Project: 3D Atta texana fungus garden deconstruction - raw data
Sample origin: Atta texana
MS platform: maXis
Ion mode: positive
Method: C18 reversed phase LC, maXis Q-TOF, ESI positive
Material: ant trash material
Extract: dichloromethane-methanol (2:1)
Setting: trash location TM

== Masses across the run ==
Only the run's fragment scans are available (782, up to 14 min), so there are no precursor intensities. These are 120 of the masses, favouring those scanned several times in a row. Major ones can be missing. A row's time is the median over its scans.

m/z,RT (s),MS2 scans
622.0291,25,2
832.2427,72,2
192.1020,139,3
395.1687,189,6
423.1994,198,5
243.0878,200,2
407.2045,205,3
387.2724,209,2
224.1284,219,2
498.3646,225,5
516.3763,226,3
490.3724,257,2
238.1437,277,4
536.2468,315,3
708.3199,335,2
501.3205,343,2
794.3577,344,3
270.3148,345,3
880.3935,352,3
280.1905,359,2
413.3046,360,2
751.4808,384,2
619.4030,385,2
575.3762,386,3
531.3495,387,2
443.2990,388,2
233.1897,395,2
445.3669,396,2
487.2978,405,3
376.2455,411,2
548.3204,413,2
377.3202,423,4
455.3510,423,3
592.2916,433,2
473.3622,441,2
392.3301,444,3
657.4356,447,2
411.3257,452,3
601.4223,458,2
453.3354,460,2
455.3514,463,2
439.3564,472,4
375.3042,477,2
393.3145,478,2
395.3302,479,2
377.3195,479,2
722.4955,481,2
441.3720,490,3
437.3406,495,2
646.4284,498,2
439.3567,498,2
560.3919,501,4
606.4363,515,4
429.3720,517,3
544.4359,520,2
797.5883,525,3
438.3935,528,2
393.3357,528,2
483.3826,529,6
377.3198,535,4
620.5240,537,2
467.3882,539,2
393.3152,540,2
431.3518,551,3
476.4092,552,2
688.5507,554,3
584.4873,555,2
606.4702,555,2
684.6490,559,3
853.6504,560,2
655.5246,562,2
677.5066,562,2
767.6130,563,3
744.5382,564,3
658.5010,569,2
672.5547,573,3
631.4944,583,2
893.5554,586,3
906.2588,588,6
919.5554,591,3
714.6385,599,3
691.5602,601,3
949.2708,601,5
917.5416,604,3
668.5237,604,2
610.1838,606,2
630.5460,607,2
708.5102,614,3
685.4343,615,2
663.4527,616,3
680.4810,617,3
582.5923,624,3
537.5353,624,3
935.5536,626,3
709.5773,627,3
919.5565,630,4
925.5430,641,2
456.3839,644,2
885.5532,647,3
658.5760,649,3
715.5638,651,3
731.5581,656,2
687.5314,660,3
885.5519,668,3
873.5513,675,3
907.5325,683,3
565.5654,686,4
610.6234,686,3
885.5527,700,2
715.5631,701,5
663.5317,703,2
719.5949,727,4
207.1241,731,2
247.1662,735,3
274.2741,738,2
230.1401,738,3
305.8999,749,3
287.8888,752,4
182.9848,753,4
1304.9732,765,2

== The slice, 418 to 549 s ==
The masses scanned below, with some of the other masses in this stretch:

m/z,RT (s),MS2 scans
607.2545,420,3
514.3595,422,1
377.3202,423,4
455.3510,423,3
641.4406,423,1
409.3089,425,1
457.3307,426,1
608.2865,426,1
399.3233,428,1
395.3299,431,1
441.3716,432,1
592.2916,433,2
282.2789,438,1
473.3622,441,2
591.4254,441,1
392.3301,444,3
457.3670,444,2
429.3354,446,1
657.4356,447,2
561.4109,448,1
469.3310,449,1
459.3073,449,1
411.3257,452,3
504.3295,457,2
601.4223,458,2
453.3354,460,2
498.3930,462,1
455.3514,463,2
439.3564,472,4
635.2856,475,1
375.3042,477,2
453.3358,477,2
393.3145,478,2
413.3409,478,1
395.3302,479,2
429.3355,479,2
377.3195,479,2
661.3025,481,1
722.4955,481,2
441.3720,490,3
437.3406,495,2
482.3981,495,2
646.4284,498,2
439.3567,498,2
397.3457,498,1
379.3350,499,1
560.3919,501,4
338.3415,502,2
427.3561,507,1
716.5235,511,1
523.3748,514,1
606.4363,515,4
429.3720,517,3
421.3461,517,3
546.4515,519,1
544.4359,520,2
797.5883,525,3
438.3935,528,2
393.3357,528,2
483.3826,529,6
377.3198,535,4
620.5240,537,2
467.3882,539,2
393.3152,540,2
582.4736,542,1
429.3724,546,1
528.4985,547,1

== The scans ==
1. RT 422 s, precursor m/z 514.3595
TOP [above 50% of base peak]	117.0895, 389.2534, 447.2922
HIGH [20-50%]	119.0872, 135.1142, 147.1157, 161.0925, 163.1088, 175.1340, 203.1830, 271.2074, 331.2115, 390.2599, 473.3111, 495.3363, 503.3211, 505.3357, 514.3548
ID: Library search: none. No confident formula.

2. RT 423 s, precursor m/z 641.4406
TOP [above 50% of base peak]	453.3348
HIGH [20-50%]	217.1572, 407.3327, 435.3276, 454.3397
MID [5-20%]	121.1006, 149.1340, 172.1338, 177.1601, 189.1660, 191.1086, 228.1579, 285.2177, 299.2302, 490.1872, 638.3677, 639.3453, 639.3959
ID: Ion formula C39H61O7+; adduct and structure open. A better scan would help confirm this.

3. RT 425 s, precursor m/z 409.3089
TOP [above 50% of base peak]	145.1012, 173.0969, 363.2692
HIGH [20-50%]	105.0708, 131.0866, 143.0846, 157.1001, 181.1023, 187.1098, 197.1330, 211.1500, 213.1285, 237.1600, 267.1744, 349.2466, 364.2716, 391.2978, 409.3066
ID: Ion formula C28H41O2+; adduct and structure open. A better scan would help confirm this.

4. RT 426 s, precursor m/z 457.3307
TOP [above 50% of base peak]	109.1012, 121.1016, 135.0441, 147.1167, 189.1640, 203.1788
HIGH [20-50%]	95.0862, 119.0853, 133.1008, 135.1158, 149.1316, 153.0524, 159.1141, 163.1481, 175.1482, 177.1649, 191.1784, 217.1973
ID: Ion formula C29H45O4+; adduct and structure open. A better scan would help confirm this.
Annotated peaks:
- 203.1788 = C15H23+
- 189.1640 = C14H21+
- 175.1482 = C13H19+
- 163.1481 = C12H19+
- 149.1316 = C11H17+
- 147.1167 = C11H15+
- 135.1158 = C10H15+
- 135.0441 = C8H7O2+
- 133.1008 = C10H13+
- 121.1016 = C9H13+
- 119.0853 = C9H11+
- 109.1012 = C8H13+
- 95.0862 = C7H11+

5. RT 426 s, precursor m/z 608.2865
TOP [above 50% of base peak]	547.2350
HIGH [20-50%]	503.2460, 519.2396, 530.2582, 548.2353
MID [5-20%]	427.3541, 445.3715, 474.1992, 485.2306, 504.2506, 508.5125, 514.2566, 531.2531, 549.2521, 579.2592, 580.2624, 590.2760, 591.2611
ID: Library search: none. No confident formula. Losses from the precursor: H2O to 590.2760.

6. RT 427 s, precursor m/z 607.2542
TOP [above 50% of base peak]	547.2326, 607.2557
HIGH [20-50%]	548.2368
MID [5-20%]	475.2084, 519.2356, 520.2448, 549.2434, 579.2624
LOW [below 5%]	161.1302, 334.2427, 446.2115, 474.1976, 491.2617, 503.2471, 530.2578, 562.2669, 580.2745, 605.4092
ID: Tentative composition C35H35N4O6+. A better scan would help confirm this.
Annotated peaks:
- 607.2557 = C35H35N4O6+ (precursor)
- 579.2624 = C34H35N4O5+ (loss of CO)
- 547.2326 = C33H31N4O4+ (loss of C2H4O2)
- 446.2115 = C31H28NO2+

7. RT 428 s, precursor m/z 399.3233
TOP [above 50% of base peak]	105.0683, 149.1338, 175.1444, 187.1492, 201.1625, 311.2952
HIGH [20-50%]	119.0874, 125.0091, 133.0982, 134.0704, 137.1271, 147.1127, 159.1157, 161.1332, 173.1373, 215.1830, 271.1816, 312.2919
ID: Tentative composition C27H43O2+. A better scan would help confirm this.

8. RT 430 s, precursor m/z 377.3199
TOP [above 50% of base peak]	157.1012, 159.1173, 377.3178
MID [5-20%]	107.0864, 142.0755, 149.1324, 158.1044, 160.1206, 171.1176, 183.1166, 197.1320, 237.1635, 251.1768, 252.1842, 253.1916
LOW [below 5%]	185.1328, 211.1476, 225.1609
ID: Tentative composition C28H41+.
Annotated peaks:
- 237.1635 = C18H21+
- 211.1476 = C16H19+
- 197.1320 = C15H17+
- 185.1328 = C14H17+
- 183.1166 = C14H15+
- 171.1176 = C13H15+
- 159.1173 = C12H15+
- 157.1012 = C12H13+
- 149.1324 = C11H17+
- 107.0864 = C8H11+

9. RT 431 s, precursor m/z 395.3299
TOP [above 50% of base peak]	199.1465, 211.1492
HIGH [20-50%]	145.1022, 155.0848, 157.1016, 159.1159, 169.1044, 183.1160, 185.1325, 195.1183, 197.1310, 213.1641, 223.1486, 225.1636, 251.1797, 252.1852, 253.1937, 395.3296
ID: Tentative composition C28H43O+. This ion alone may not settle the call.

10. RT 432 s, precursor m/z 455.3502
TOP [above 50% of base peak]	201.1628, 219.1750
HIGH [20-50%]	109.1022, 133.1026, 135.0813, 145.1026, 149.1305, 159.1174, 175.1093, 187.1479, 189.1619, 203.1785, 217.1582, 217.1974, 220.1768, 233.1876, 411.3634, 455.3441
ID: C30H47O3+; most likely C30H46O3 as [M+H]+. No structure assigned.

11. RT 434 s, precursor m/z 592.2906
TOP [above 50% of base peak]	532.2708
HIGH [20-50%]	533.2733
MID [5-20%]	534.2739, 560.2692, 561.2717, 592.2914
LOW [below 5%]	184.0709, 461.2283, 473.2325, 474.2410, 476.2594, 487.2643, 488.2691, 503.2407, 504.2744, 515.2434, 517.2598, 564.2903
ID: C35H38N5O4+; most likely C35H37N5O4 as [M+H]+. No structure assigned. Likely class: Tetrapyrroles and derivatives.
Annotated peaks:
- 592.2914 = C35H38N5O4+ (precursor)
- 532.2708 = C33H34N5O2+ (loss of C2H4O2)
- 515.2434 = C33H31N4O2+ (loss of C2H7NO2)
- 473.2325 = C31H29N4O+

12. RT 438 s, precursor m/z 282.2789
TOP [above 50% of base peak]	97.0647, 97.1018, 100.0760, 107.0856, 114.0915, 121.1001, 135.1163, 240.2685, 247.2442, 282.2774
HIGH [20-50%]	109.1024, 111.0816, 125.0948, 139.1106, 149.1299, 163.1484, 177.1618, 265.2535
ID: Ion formula C18H36NO+; adduct and structure open. A better scan would help confirm this.

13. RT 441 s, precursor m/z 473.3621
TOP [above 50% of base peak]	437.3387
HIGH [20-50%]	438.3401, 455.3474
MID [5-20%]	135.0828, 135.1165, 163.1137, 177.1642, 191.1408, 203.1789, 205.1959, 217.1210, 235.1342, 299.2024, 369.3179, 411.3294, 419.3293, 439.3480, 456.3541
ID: Ion formula C30H49O4+; adduct and structure open. This ion alone may not settle the call.

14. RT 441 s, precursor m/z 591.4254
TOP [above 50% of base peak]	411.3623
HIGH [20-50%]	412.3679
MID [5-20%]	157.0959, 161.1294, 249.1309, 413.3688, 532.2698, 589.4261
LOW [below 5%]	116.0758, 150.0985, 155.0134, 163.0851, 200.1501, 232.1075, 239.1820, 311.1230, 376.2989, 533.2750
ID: C35H59O7+; most likely C35H58O7 as [M+H]+. No structure assigned.
Annotated peaks:
- 411.3623 = C29H47O+

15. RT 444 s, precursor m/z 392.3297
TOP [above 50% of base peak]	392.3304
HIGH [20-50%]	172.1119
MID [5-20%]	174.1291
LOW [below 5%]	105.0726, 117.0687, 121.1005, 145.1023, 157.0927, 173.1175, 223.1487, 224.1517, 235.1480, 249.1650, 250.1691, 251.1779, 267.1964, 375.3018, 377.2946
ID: Tentative composition C28H42N+. A better scan would help confirm this.

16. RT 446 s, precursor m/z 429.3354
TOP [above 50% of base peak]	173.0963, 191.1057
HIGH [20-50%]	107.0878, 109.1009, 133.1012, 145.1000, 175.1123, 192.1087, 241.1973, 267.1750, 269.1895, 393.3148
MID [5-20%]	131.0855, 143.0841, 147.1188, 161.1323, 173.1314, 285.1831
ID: Ion formula C28H45O3+; adduct and structure open. A better scan would help confirm this.

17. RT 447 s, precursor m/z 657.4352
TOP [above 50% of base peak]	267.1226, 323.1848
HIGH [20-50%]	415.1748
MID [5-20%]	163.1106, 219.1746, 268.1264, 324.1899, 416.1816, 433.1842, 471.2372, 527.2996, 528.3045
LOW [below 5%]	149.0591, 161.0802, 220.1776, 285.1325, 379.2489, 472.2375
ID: [M+H]+ of C39H60O8; best candidate, uncertain: CC(C)(C)c1cc(CCC(=O)OCC(CO)(CO)COC(=O)CCc2cc(C(C)(C)C)c(O)c(C(C)(C)C)c2)cc(C(C)(C)C)c1O.
Annotated peaks:
- 527.2996 = C31H43O7+
- 471.2372 = C27H35O7+
- 433.1842 = C23H29O8+
- 415.1748 = C23H27O7+
- 323.1848 = C18H27O5+
- 267.1226 = C14H19O5+
- 219.1746 = C15H23O+
- 161.0802 = C7H13O4+
- 149.0591 = C9H9O2+
Structure candidates for C39H60O8 [M+H]+, most likely first:
- CC(C)(C)c1cc(CCC(=O)OCC(CO)(CO)COC(=O)CCc2cc(C(C)(C)C)c(O)c(C(C)(C)C)c2)cc(C(C)(C)C)c1O 0.65
- CC(C)(C)c1cc(CCC(=O)OCC(C)(COC(=O)CCc2cc(C(C)(C)C)c(O)c(C(C)(C)C)c2)C(O)O)cc(C(C)(C)C)c1O 0.07
- other 0.28

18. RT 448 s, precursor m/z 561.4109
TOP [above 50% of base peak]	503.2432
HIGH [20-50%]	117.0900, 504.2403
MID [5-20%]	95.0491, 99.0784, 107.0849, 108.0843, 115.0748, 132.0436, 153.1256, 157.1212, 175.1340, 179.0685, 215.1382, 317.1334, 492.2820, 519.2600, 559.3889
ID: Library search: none. No confident formula. By mass alone: 107.0849 C8H11+, 95.0491 C6H7O+.

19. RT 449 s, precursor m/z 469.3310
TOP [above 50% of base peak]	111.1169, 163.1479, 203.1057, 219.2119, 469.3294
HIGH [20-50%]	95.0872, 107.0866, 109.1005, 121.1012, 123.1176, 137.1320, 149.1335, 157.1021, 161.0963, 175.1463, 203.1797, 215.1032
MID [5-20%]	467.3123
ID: Ion formula C30H45O4+; adduct and structure open. A better scan would help confirm this.

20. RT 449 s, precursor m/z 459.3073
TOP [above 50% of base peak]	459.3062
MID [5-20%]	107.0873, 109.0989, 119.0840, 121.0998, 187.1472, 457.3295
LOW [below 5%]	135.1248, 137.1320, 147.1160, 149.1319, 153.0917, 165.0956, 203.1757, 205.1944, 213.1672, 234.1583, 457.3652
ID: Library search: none. No confident formula. By mass alone: 153.0917 C9H13O2+, 149.1319 C11H17+, 147.1160 C11H15+, 137.1320 C10H17+.

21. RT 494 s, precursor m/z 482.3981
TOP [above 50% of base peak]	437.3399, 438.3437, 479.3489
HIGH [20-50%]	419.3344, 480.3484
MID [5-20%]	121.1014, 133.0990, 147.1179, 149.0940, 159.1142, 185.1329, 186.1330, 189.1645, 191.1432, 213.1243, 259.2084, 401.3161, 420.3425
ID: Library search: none. No confident formula. Losses from the precursor: C2H7N to 437.3399. By mass alone: 121.1014 C9H13+.

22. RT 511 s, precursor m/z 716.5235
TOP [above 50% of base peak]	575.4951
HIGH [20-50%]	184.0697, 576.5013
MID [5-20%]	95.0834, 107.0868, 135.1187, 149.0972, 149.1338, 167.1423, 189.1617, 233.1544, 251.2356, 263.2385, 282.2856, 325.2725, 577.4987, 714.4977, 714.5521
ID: Likely the lipid PE 34:2 (C39H74NO8P, [M+H]+).

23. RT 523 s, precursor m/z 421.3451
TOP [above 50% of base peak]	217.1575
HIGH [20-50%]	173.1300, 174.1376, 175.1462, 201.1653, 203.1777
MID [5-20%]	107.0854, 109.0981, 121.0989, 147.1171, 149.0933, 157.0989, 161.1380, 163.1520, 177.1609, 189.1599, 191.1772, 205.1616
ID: Tentative composition C30H45O+. Some main peaks are unassigned, so the spectrum may be mixed.

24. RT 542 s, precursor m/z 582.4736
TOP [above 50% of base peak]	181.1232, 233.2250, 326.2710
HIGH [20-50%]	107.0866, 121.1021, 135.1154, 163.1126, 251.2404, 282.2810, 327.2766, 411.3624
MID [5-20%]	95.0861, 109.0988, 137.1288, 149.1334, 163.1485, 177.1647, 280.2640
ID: Ion formula C34H64NO6+; adduct and structure open. A better scan would help confirm this.

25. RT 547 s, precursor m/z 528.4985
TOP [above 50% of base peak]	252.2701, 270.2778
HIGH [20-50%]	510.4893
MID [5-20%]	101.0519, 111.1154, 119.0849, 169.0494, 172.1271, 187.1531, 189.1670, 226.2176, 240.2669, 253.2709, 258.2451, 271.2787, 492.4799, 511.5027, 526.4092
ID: C32H66NO4+; most likely C32H65NO4 as [M+H]+. No structure assigned.

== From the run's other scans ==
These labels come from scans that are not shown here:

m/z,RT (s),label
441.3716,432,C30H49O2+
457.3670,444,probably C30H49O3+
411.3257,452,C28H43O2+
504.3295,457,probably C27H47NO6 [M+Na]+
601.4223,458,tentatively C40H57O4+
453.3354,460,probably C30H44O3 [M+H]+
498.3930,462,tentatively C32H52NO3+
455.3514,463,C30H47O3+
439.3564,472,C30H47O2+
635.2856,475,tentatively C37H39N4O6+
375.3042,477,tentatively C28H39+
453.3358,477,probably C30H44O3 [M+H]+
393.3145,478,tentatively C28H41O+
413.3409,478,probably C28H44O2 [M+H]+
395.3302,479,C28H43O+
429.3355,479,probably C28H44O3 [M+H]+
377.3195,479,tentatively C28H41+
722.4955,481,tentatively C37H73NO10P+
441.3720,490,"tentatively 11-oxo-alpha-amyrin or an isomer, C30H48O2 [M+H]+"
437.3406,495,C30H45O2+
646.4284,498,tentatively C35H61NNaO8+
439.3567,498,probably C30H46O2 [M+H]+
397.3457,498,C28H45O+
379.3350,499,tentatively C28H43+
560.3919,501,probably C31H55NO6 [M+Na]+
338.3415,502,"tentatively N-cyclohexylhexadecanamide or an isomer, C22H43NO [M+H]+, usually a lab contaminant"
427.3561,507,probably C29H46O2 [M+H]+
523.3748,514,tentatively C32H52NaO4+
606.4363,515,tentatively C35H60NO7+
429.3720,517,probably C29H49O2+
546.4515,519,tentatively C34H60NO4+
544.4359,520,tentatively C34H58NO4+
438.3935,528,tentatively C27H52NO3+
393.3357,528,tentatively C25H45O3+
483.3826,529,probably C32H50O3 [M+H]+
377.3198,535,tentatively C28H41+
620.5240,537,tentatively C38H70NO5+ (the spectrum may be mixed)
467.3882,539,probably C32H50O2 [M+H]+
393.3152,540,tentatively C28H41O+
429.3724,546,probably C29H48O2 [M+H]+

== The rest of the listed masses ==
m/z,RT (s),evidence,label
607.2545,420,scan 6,tentatively C35H35N4O6+
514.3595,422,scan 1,unlabelled
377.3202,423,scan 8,tentatively C28H41+
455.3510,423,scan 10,probably C30H46O3 [M+H]+
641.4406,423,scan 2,probably C39H61O7+
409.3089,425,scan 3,probably C28H41O2+
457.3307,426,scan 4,probably C29H45O4+
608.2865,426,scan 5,unlabelled
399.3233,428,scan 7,tentatively C27H43O2+
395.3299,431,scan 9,tentatively C28H43O+
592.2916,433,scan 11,probably C35H37N5O4 [M+H]+
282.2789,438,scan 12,probably C18H36NO+
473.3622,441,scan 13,probably C30H49O4+
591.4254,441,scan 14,probably C35H58O7 [M+H]+
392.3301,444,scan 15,tentatively C28H42N+
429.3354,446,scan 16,probably C28H45O3+
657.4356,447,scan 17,"tentatively CC(C)(C)c1cc(CCC(=O)OCC(CO)(CO)COC(=O)CCc2cc(C(C)(C)C)c(O)c(C(C)(C)C)c2)cc(C(C)(C)C)c1O, C39H60O8 [M+H]+, usually a lab contaminant"
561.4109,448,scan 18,unlabelled
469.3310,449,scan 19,probably C30H45O4+
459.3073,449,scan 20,unlabelled
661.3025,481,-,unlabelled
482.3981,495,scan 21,unlabelled
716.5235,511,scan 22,"likely PE 34:2, C39H74NO8P [M+H]+"
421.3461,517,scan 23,tentatively C30H45O+ (the spectrum may be mixed)
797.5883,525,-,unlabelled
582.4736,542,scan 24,probably C34H64NO6+
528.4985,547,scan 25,probably C32H65NO4 [M+H]+